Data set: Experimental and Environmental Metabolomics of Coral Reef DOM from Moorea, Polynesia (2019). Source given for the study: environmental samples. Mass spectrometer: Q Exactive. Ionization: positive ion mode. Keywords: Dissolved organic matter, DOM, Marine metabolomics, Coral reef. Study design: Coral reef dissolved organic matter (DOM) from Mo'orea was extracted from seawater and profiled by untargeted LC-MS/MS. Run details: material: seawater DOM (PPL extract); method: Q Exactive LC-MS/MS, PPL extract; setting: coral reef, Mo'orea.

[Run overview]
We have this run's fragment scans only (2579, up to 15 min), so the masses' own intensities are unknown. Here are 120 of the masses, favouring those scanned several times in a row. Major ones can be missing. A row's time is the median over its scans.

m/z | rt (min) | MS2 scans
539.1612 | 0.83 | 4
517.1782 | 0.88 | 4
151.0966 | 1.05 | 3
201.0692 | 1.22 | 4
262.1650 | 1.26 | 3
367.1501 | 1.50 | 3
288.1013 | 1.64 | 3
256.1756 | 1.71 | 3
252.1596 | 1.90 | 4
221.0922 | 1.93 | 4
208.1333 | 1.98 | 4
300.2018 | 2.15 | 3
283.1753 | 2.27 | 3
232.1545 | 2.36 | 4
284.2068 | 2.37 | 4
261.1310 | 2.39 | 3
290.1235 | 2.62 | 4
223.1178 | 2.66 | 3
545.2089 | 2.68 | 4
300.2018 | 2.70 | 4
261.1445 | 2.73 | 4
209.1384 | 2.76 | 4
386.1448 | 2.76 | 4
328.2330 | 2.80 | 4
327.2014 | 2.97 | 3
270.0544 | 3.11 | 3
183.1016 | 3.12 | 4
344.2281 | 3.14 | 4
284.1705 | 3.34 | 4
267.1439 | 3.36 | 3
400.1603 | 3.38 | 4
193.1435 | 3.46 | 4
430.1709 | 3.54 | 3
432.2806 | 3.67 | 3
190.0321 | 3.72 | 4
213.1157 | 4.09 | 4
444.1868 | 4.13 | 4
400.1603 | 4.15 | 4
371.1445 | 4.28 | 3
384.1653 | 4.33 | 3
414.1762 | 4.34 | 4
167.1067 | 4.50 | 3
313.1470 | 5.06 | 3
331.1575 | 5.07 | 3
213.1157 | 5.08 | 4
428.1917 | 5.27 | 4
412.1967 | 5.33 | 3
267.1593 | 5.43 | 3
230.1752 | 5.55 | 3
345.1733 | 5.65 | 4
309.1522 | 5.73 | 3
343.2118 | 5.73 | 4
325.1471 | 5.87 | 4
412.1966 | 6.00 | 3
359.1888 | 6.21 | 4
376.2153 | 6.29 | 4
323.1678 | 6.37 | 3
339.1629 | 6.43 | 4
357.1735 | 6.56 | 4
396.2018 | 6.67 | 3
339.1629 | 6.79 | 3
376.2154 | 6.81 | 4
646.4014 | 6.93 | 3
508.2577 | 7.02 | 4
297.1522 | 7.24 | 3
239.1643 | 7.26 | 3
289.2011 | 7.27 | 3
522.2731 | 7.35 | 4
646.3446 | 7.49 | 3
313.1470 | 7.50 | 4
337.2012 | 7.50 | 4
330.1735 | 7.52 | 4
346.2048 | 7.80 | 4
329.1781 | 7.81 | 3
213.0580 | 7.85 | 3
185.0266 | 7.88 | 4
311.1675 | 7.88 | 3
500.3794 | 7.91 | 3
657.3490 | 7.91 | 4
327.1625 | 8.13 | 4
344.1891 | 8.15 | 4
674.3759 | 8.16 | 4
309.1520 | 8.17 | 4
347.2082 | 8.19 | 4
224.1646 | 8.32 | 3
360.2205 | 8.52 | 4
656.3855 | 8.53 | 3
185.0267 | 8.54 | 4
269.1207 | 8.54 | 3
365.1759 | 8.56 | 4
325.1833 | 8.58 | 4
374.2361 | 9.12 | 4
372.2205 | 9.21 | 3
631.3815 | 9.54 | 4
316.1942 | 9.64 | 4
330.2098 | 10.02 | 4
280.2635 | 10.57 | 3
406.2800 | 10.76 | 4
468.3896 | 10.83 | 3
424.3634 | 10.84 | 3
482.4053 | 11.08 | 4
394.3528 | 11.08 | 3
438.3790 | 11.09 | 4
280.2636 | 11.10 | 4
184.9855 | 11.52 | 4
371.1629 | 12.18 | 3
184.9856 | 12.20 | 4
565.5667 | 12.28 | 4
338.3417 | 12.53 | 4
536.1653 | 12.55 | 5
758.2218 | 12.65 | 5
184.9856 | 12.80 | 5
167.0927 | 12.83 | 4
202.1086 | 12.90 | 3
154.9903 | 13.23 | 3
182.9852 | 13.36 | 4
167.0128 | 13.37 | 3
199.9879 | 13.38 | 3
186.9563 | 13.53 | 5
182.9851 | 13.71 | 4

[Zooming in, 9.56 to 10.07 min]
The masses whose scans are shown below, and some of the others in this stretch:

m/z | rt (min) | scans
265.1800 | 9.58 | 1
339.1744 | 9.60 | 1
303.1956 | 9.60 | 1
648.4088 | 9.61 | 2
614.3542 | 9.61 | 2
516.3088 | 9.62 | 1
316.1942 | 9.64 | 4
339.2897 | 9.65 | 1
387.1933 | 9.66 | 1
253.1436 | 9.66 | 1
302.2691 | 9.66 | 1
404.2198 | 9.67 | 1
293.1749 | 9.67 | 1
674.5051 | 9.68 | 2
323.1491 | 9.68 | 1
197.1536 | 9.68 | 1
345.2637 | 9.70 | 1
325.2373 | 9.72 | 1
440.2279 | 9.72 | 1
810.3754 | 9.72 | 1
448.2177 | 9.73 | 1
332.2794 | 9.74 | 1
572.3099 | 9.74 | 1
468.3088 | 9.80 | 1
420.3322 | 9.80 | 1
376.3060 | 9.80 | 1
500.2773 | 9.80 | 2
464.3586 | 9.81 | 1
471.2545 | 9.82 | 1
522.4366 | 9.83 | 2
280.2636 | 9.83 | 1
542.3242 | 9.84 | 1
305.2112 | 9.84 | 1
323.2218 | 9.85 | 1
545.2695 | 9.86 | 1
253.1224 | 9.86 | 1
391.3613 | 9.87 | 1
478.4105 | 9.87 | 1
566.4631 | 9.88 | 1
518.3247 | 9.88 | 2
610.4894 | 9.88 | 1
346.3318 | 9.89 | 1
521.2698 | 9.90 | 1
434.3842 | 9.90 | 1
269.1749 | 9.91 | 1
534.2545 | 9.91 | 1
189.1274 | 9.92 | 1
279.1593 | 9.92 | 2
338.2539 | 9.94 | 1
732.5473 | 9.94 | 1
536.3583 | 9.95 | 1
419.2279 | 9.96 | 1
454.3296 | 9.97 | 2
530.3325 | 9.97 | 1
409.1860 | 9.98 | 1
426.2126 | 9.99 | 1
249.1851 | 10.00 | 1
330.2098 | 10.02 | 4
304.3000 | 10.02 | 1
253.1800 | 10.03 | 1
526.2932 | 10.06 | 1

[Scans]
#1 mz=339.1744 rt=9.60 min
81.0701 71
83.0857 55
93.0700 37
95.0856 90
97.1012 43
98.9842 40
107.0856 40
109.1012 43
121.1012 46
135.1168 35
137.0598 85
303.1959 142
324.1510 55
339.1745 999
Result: Small ions: 137.0598 C8H9O2+, 135.1168 C10H15+, 121.1012 C9H13+, 109.1012 C8H13+, 107.0856 C8H11+, 97.1012 C7H13+, 95.0856 C7H11+, 93.0700 C7H9+, 83.0857 C6H11+, 81.0701 C6H9+. No confident formula. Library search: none.

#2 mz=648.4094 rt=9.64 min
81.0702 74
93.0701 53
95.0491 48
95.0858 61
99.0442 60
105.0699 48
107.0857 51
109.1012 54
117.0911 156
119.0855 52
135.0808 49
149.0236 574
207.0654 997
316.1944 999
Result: Small ions: 119.0855 C9H11+, 117.0911 C6H13O2+, 109.1012 C8H13+, 107.0857 C8H11+, 99.0442 C5H7O2+, 95.0858 C7H11+, 93.0701 C7H9+, 81.0702 C6H9+. No confident formula. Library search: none.

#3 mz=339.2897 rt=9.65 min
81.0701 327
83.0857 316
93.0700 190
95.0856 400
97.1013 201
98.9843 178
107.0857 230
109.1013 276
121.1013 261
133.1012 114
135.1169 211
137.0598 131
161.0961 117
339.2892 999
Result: Composition C21H39O3+; not identified further.
Peak formulas, by exact mass: 81.0701 C6H9+; 83.0857 C6H11+; 93.0700 C7H9+; 95.0856 C7H11+; 97.1013 C7H13+; 107.0857 C8H11+; 109.1013 C8H13+; 121.1013 C9H13+; 133.1012 C10H13+; 135.1169 C10H15+; 137.0598 C8H9O2+; 161.0961 C11H13O+; 339.2892 precursor

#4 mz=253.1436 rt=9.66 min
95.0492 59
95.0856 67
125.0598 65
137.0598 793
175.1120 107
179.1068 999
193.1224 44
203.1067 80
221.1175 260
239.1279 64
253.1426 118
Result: Likely formula C14H20O4 ([M+H]+, ion C14H21O4+).
Peak formulas, by exact mass: 95.0492 C6H7O+; 95.0856 C7H11+; 125.0598 C7H9O2+; 137.0598 C8H9O2+; 175.1120 C12H15O+ (loss of C2H6O3); 179.1068 C11H15O2+ (loss of C3H6O2); 193.1224 C12H17O2+ (loss of C2H4O2); 203.1067 C13H15O2+; 221.1175 C13H17O3+ (loss of CH4O); 239.1279 C13H19O4+ (loss of CH2); 253.1426 precursor

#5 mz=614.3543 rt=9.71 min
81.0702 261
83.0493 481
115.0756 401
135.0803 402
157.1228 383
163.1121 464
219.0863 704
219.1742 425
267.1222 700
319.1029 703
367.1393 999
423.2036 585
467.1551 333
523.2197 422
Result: Tentative composition C26H57NNaO11S+. This ion alone may not settle the call.
Peak formulas, by exact mass: 81.0702 C6H9+; 83.0493 C5H7O+; 115.0756 C6H11O2+; 135.0803 C9H11O+; 157.1228 C9H17O2+; 163.1121 C11H15O+; 219.0863 C9H15O6+; 219.1742 C15H23O+; 267.1222 C14H19O5+; 367.1393 C13H28NaO8S+; 423.2036 C17H36NaO8S+

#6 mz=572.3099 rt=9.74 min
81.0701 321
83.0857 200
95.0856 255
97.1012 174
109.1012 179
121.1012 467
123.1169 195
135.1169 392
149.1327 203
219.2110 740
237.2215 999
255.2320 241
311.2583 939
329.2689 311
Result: Likely the lipid SQMG 16:1 (C25H46O11S, [M+NH4]+).
Peak formulas, by exact mass: 81.0701 C6H9+; 83.0857 C6H11+; 95.0856 C7H11+; 97.1012 C7H13+; 109.1012 C8H13+; 121.1012 C9H13+; 123.1169 C9H15+; 135.1169 C10H15+; 149.1327 C11H17+; 219.2110 C16H27+; 237.2215 C16H29O+; 255.2320 C16H31O2+; 311.2583 C19H35O3+; 329.2689 C19H37O4+

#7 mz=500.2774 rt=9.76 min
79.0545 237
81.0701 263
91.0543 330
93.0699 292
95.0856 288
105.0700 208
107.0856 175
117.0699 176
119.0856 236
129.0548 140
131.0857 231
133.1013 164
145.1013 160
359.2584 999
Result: [M+H]+ of LPE 20:5, C25H42NO7P (rule-based lipid annotation). Double-bond position and branching are not determined.
Peak formulas, by exact mass: 79.0545 C6H7+; 81.0701 C6H9+; 91.0543 C7H7+; 93.0699 C7H9+; 95.0856 C7H11+; 105.0700 C8H9+; 107.0856 C8H11+; 117.0699 C9H9+; 119.0856 C9H11+; 129.0548 C6H9O3+; 131.0857 C10H11+; 133.1013 C10H13+; 145.1013 C11H13+; 359.2584 C23H35O3+

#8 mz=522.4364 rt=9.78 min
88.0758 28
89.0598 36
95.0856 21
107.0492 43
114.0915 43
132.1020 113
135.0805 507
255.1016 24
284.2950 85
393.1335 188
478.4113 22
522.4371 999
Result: Tentative composition C28H60NO7+. This ion alone may not settle the call.
Peak formulas, by exact mass: 88.0758 C4H10NO+; 95.0856 C7H11+; 107.0492 C7H7O+; 114.0915 C6H12NO+; 132.1020 C6H14NO2+; 135.0805 C9H11O+; 284.2950 C18H38NO+; 478.4113 C26H56NO6+ (loss of C2H4O); 522.4371 precursor

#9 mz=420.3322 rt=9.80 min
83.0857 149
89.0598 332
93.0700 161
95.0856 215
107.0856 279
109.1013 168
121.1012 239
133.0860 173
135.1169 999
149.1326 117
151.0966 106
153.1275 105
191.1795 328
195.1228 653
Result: Likely formula C22H42O6 ([M+NH4]+, ion C22H46NO6+).
Peak formulas, by exact mass: 83.0857 C6H11+; 93.0700 C7H9+; 95.0856 C7H11+; 107.0856 C8H11+; 109.1013 C8H13+; 121.1012 C9H13+; 135.1169 C10H15+; 149.1326 C11H17+; 151.0966 C6H15O4+; 153.1275 C10H17O+; 191.1795 C14H23+; 195.1228 C8H19O5+

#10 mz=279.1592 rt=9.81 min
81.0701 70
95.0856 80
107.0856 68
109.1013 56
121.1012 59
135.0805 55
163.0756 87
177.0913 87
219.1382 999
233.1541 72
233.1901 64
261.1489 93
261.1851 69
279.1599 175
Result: Likely formula C16H22O4 ([M+H]+, ion C16H23O4+).
Peak formulas, by exact mass: 81.0701 C6H9+; 95.0856 C7H11+; 107.0856 C8H11+; 109.1013 C8H13+; 121.1012 C9H13+; 135.0805 C9H11O+; 163.0756 C10H11O2+; 177.0913 C11H13O2+; 219.1382 C14H19O2+ (loss of C2H4O2); 233.1541 C15H21O2+ (loss of CH2O2); 261.1489 C16H21O3+ (loss of H2O); 279.1599 precursor

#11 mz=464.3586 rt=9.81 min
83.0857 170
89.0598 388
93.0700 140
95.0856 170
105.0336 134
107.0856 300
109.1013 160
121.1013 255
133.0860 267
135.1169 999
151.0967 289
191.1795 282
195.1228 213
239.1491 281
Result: Composition C24H50NO7+; not identified further.
Peak formulas, by exact mass: 83.0857 C6H11+; 93.0700 C7H9+; 95.0856 C7H11+; 105.0336 C7H5O+; 107.0856 C8H11+; 109.1013 C8H13+; 121.1013 C9H13+; 135.1169 C10H15+; 151.0967 C6H15O4+; 191.1795 C14H23+; 195.1228 C8H19O5+; 239.1491 C10H23O6+

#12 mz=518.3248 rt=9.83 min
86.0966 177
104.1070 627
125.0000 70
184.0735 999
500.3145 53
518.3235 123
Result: [M+H]+ of LPC 18:3, C26H48NO7P (rule-based lipid annotation). Double-bond position and branching are not determined.
Peak formulas, by exact mass: 86.0966 C5H12N+; 104.1070 C5H14NO+; 125.0000 C2H6O4P+; 184.0735 C5H15NO4P+; 500.3145 C26H47NO6P+ (loss of H2O); 518.3235 precursor

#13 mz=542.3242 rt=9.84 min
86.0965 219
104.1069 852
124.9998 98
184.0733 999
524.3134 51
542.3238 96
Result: Lipid: LPC 20:5 (C28H48NO7P, [M+H]+).
Peak formulas, by exact mass: 86.0965 C5H12N+; 104.1069 C5H14NO+; 124.9998 C2H6O4P+; 184.0733 C5H15NO4P+; 524.3134 C28H47NO6P+ (loss of H2O); 542.3238 precursor

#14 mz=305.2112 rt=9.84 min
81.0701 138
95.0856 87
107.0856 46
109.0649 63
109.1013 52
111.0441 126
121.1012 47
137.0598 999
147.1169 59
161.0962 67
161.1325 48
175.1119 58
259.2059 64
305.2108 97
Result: Composition C19H29O3+; not identified further.
Peak formulas, by exact mass: 81.0701 C6H9+; 95.0856 C7H11+; 107.0856 C8H11+; 109.0649 C7H9O+; 109.1013 C8H13+; 111.0441 C6H7O2+; 121.1012 C9H13+; 137.0598 C8H9O2+; 147.1169 C11H15+; 161.0962 C11H13O+; 161.1325 C12H17+; 175.1119 C12H15O+; 259.2059 C18H27O+ (loss of CH2O2); 305.2108 precursor

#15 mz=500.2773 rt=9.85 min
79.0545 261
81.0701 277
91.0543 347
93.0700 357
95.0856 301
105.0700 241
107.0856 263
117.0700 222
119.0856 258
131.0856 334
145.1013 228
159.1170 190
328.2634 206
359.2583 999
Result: Lipid: LPE 20:5 (C25H42NO7P, [M+H]+). Double-bond position and branching are not determined.
Peak formulas, by exact mass: 79.0545 C6H7+; 81.0701 C6H9+; 91.0543 C7H7+; 93.0700 C7H9+; 95.0856 C7H11+; 105.0700 C8H9+; 107.0856 C8H11+; 117.0700 C9H9+; 119.0856 C9H11+; 131.0856 C10H11+; 145.1013 C11H13+; 159.1170 C12H15+; 328.2634 C22H34NO+; 359.2583 C23H35O3+

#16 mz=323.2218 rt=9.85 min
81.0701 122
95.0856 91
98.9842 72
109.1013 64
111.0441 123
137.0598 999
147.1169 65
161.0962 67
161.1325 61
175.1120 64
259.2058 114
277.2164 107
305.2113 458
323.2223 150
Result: Level 3: related to the [M+H]+ ion of 5-(1,2,4a,5-tetramethyl-7-oxo-3,4,8,8a-tetrahydro-2H-naphthalen-1-yl)-3-methylpentanoic acid, CC1=CC(=O)CC2C1(C)CCC(C)C2(C)CCC(C)CC(=O)O, with +O -CH2 (+1.9793 Da). So [M+H]+ of C19H30O4. The formula is firmer than the structure.
Peak formulas, by exact mass: 81.0701 C6H9+; 95.0856 C7H11+; 109.1013 C8H13+; 111.0441 C6H7O2+; 137.0598 C8H9O2+; 147.1169 C11H15+; 161.0962 C11H13O+; 161.1325 C12H17+; 175.1120 C12H15O+; 259.2058 C18H27O+ (loss of CH2O2 + H2O); 305.2113 C19H29O3+ (loss of H2O); 323.2223 precursor

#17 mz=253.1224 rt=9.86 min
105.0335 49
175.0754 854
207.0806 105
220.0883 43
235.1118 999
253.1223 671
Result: Likely formula C17H16O2 ([M+H]+, ion C17H17O2+).
Peak formulas, by exact mass: 105.0335 C7H5O+; 175.0754 C11H11O2+ (loss of C6H6); 207.0806 C15H11O+ (loss of C2H6O); 235.1118 C17H15O+ (loss of H2O); 253.1223 precursor

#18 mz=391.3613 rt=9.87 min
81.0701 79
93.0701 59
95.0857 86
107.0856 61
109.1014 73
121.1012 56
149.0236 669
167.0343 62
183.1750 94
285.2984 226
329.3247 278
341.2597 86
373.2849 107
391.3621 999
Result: Small ions: 121.1012 C9H13+, 109.1014 C8H13+, 107.0856 C8H11+, 95.0857 C7H11+, 93.0701 C7H9+, 81.0701 C6H9+. No confident formula. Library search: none.

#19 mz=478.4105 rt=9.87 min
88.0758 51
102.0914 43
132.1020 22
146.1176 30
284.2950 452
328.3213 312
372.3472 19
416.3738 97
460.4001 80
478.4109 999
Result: Likely formula C26H55NO6 ([M+H]+, ion C26H56NO6+).
Peak formulas, by exact mass: 88.0758 C4H10NO+; 102.0914 C5H12NO+; 132.1020 C6H14NO2+; 146.1176 C7H16NO2+; 284.2950 C18H38NO+; 328.3213 C20H42NO2+; 372.3472 C22H46NO3+; 416.3738 C24H50NO4+ (loss of C2H6O2); 460.4001 C26H54NO5+ (loss of H2O); 478.4109 precursor
Chance of each structure for C26H55NO6 [M+H]+: CCCCCCCCCCCCCCN(CCOCCO)CCOCCOCCOCCO (in silico), p=0.05; CCCCCCCCCCCCCCN(CCOCCOCCO)CCOCCOCCO (in silico), p=0.05; not listed, p=0.90

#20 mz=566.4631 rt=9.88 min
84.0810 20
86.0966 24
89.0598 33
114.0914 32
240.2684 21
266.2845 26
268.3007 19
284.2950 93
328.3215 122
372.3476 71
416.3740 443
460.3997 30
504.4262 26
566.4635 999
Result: Tentative composition C30H64NO8+.
Peak formulas, by exact mass: 84.0810 C5H10N+; 86.0966 C5H12N+; 114.0914 C6H12NO+; 240.2684 C16H34N+; 266.2845 C18H36N+; 268.3007 C18H38N+; 284.2950 C18H38NO+; 328.3215 C20H42NO2+; 372.3476 C22H46NO3+; 416.3740 C24H50NO4+; 460.3997 C26H54NO5+; 504.4262 C28H58NO6+ (loss of C2H6O2); 566.4635 precursor
Chance of each structure for C30H63NO8 [M+H]+: CCCCCCCCCCCCCCN(CCOCCOCCOCCO)CCOCCOCCOCCO (in silico), p=0.22; not listed, p=0.78

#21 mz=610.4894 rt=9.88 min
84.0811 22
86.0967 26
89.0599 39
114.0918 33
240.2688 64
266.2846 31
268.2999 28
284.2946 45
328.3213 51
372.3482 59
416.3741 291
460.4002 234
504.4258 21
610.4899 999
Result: Tentative composition C32H68NO9+.
Peak formulas, by exact mass: 84.0811 C5H10N+; 86.0967 C5H12N+; 114.0918 C6H12NO+; 240.2688 C16H34N+; 266.2846 C18H36N+; 268.2999 C18H38N+; 284.2946 C18H38NO+; 328.3213 C20H42NO2+; 372.3482 C22H46NO3+; 416.3741 C24H50NO4+; 460.4002 C26H54NO5+; 504.4258 C28H58NO6+; 610.4899 precursor
Chance of each structure for C32H67NO9 [M+H]+: CCCCCCCCCCCCCCN(CCOCCOCCOCCO)CCOCCOCCOCCOCCO (in silico), p=0.14; not listed, p=0.86

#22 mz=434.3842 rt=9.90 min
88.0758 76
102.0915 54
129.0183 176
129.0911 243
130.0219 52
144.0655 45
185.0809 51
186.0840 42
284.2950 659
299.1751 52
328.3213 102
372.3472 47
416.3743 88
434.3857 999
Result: Tentative composition C24H52NO5+.
Peak formulas, by exact mass: 88.0758 C4H10NO+; 102.0915 C5H12NO+; 129.0911 C7H13O2+; 144.0655 C6H10NO3+; 284.2950 C18H38NO+; 328.3213 C20H42NO2+; 372.3472 C22H46NO3+ (loss of C2H6O2); 416.3743 C24H50NO4+ (loss of H2O); 434.3857 precursor

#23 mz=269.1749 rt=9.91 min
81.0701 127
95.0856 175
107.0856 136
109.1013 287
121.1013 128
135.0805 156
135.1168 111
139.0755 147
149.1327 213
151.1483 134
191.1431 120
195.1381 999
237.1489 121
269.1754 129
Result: Likely formula C15H24O4 ([M+H]+, ion C15H25O4+).
Peak formulas, by exact mass: 81.0701 C6H9+; 95.0856 C7H11+; 107.0856 C8H11+; 109.1013 C8H13+; 121.1013 C9H13+; 135.0805 C9H11O+; 135.1168 C10H15+; 139.0755 C8H11O2+; 149.1327 C11H17+; 151.1483 C11H19+; 191.1431 C13H19O+ (loss of C2H6O3); 195.1381 C12H19O2+ (loss of C3H6O2); 237.1489 C14H21O3+ (loss of CH4O); 269.1754 precursor

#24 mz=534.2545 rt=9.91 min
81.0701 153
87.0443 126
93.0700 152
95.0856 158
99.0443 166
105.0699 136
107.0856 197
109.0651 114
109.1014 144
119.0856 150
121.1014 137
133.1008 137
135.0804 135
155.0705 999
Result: Composition C24H40NO12+; not identified further.
Peak formulas, by exact mass: 81.0701 C6H9+; 87.0443 C4H7O2+; 93.0700 C7H9+; 95.0856 C7H11+; 99.0443 C5H7O2+; 105.0699 C8H9+; 107.0856 C8H11+; 109.0651 C7H9O+; 109.1014 C8H13+; 119.0856 C9H11+; 121.1014 C9H13+; 133.1008 C10H13+; 135.0804 C9H11O+; 155.0705 C8H11O3+

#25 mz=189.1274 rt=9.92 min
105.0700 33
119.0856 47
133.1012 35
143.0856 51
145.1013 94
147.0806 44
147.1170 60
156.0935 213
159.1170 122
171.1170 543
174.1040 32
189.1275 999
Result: Composition C13H17O+; not identified further.
Peak formulas, by exact mass: 105.0700 C8H9+ (loss of C5H8O); 119.0856 C9H11+ (loss of C4H6O); 133.1012 C10H13+ (loss of C3H4O); 143.0856 C11H11+ (loss of C2H6O); 145.1013 C11H13+ (loss of C2H4O); 147.0806 C10H11O+ (loss of C3H6); 147.1170 C11H15+ (loss of C2H2O); 156.0935 C12H12+•; 159.1170 C12H15+ (loss of CH2O); 171.1170 C13H15+ (loss of H2O); 189.1275 precursor

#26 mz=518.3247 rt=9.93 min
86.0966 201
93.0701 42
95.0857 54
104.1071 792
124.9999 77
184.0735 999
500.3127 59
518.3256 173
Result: Lipid: LPC 18:3 (C26H48NO7P, [M+H]+).
Peak formulas, by exact mass: 86.0966 C5H12N+; 93.0701 C7H9+; 95.0857 C7H11+; 104.1071 C5H14NO+; 124.9999 C2H6O4P+; 184.0735 C5H15NO4P+; 500.3127 C26H47NO6P+ (loss of H2O); 518.3256 precursor

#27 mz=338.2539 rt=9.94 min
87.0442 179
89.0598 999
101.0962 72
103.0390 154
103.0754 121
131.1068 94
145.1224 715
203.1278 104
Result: Likely formula C16H32O6 ([M+NH4]+, ion C16H36NO6+).
Peak formulas, by exact mass: 87.0442 C4H7O2+; 89.0598 C4H9O2+; 101.0962 C6H13O+; 103.0390 C4H7O3+; 103.0754 C5H11O2+; 131.1068 C7H15O2+; 145.1224 C8H17O2+
Chance of each structure for C16H32O6 [M+NH4]+: 2-(2-butoxyethoxy)ethyl 2-(2-butoxyethoxy)acetate, CCCCOCCOCCOC(=O)COCCOCCCC, p=0.46; not listed, p=0.54

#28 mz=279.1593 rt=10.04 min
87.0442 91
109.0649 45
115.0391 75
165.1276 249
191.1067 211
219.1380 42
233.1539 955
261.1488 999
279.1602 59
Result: Likely formula C16H22O4 ([M+H]+, ion C16H23O4+). Class: Organooxygen compounds.
Peak formulas, by exact mass: 87.0442 C4H7O2+; 109.0649 C7H9O+; 115.0391 C5H7O3+; 165.1276 C11H17O+; 191.1067 C12H15O2+ (loss of C4H8O2); 219.1380 C14H19O2+ (loss of C2H4O2); 233.1539 C15H21O2+ (loss of CH2O2); 261.1488 C16H21O3+ (loss of H2O); 279.1602 precursor

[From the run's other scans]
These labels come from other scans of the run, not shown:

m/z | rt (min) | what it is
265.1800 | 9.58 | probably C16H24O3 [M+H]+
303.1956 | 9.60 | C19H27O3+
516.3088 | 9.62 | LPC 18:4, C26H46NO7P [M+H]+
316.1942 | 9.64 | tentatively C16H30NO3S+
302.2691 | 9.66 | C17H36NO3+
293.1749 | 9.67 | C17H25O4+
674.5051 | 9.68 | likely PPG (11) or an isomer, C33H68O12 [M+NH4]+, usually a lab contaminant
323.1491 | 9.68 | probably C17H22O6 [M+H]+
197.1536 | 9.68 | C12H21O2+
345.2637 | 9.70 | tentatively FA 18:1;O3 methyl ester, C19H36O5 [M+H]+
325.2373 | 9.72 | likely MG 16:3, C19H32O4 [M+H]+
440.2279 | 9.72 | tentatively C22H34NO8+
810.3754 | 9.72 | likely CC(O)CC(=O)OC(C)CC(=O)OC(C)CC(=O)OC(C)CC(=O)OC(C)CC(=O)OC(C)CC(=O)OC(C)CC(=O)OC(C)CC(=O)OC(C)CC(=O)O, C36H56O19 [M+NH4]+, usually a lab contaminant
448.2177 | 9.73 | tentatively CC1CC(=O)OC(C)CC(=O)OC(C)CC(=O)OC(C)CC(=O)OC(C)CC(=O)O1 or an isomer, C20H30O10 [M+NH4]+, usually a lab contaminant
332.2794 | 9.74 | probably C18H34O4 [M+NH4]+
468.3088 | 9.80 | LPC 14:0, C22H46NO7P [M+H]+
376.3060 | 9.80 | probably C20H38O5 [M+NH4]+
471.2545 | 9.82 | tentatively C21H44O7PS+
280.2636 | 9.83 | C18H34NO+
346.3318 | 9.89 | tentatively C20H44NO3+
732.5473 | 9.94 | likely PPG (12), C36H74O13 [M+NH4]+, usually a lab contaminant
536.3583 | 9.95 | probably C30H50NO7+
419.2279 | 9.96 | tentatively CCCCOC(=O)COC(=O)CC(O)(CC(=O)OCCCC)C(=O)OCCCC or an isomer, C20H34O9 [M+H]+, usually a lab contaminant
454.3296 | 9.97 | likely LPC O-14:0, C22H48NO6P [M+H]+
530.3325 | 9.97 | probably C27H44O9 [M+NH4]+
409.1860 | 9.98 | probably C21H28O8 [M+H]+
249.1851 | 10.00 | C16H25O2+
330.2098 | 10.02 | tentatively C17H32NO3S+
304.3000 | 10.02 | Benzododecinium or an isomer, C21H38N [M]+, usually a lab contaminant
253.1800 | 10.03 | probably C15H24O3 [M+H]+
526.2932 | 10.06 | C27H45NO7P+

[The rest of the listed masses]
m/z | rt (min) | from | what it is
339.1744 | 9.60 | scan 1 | unknown
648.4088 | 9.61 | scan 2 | unknown
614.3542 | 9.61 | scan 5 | tentatively C26H57NNaO11S+
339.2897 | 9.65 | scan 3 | C21H39O3+
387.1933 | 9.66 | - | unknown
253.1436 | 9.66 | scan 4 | probably C14H20O4 [M+H]+
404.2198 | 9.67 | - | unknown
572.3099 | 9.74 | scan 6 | likely SQMG 16:1, C25H46O11S [M+NH4]+
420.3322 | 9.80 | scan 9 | probably C22H42O6 [M+NH4]+
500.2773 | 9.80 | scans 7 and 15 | LPE 20:5, C25H42NO7P [M+H]+
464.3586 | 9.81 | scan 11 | C24H50NO7+
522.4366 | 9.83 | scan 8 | tentatively C28H60NO7+, in a PEG-type series, so probably a contaminant
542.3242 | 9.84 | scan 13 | LPC 20:5, C28H48NO7P [M+H]+
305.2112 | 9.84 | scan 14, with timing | probably [M+H-H2O]+ of the molecule that gives 323.2218 (C19H30O4)
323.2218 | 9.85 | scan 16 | probably C19H30O4 [M+H]+
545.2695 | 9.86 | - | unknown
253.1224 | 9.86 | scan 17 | probably C17H16O2 [M+H]+
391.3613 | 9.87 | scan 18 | unknown
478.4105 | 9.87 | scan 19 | probably C26H55NO6 [M+H]+, in a PEG-type series, so probably a contaminant
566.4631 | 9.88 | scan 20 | tentatively C30H64NO8+, in a PEG-type series, so probably a contaminant
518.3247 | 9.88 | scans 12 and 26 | LPC 18:3, C26H48NO7P [M+H]+
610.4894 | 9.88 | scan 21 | tentatively C32H68NO9+, in a PEG-type series, so probably a contaminant
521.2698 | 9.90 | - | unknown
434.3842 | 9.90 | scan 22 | tentatively C24H52NO5+, in a PEG-type series, so probably a contaminant
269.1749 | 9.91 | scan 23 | probably C15H24O4 [M+H]+
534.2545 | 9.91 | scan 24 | C24H40NO12+
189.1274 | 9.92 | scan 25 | C13H17O+
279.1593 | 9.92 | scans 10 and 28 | probably C16H22O4 [M+H]+
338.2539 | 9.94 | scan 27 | probably C16H32O6 [M+NH4]+
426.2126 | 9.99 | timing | probably [M+NH4]+ of the molecule that gives 409.1860 (C21H28O8)

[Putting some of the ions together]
- At 9.85 min, 2 masses probably come from one molecule, C19H30O4: 323.2218 [M+H]+ and 305.2112 [M+H-H2O]+.
- At 9.98 min, 2 masses probably come from one molecule, C21H28O8: 409.1860 [M+H]+ and 426.2126 [M+NH4]+.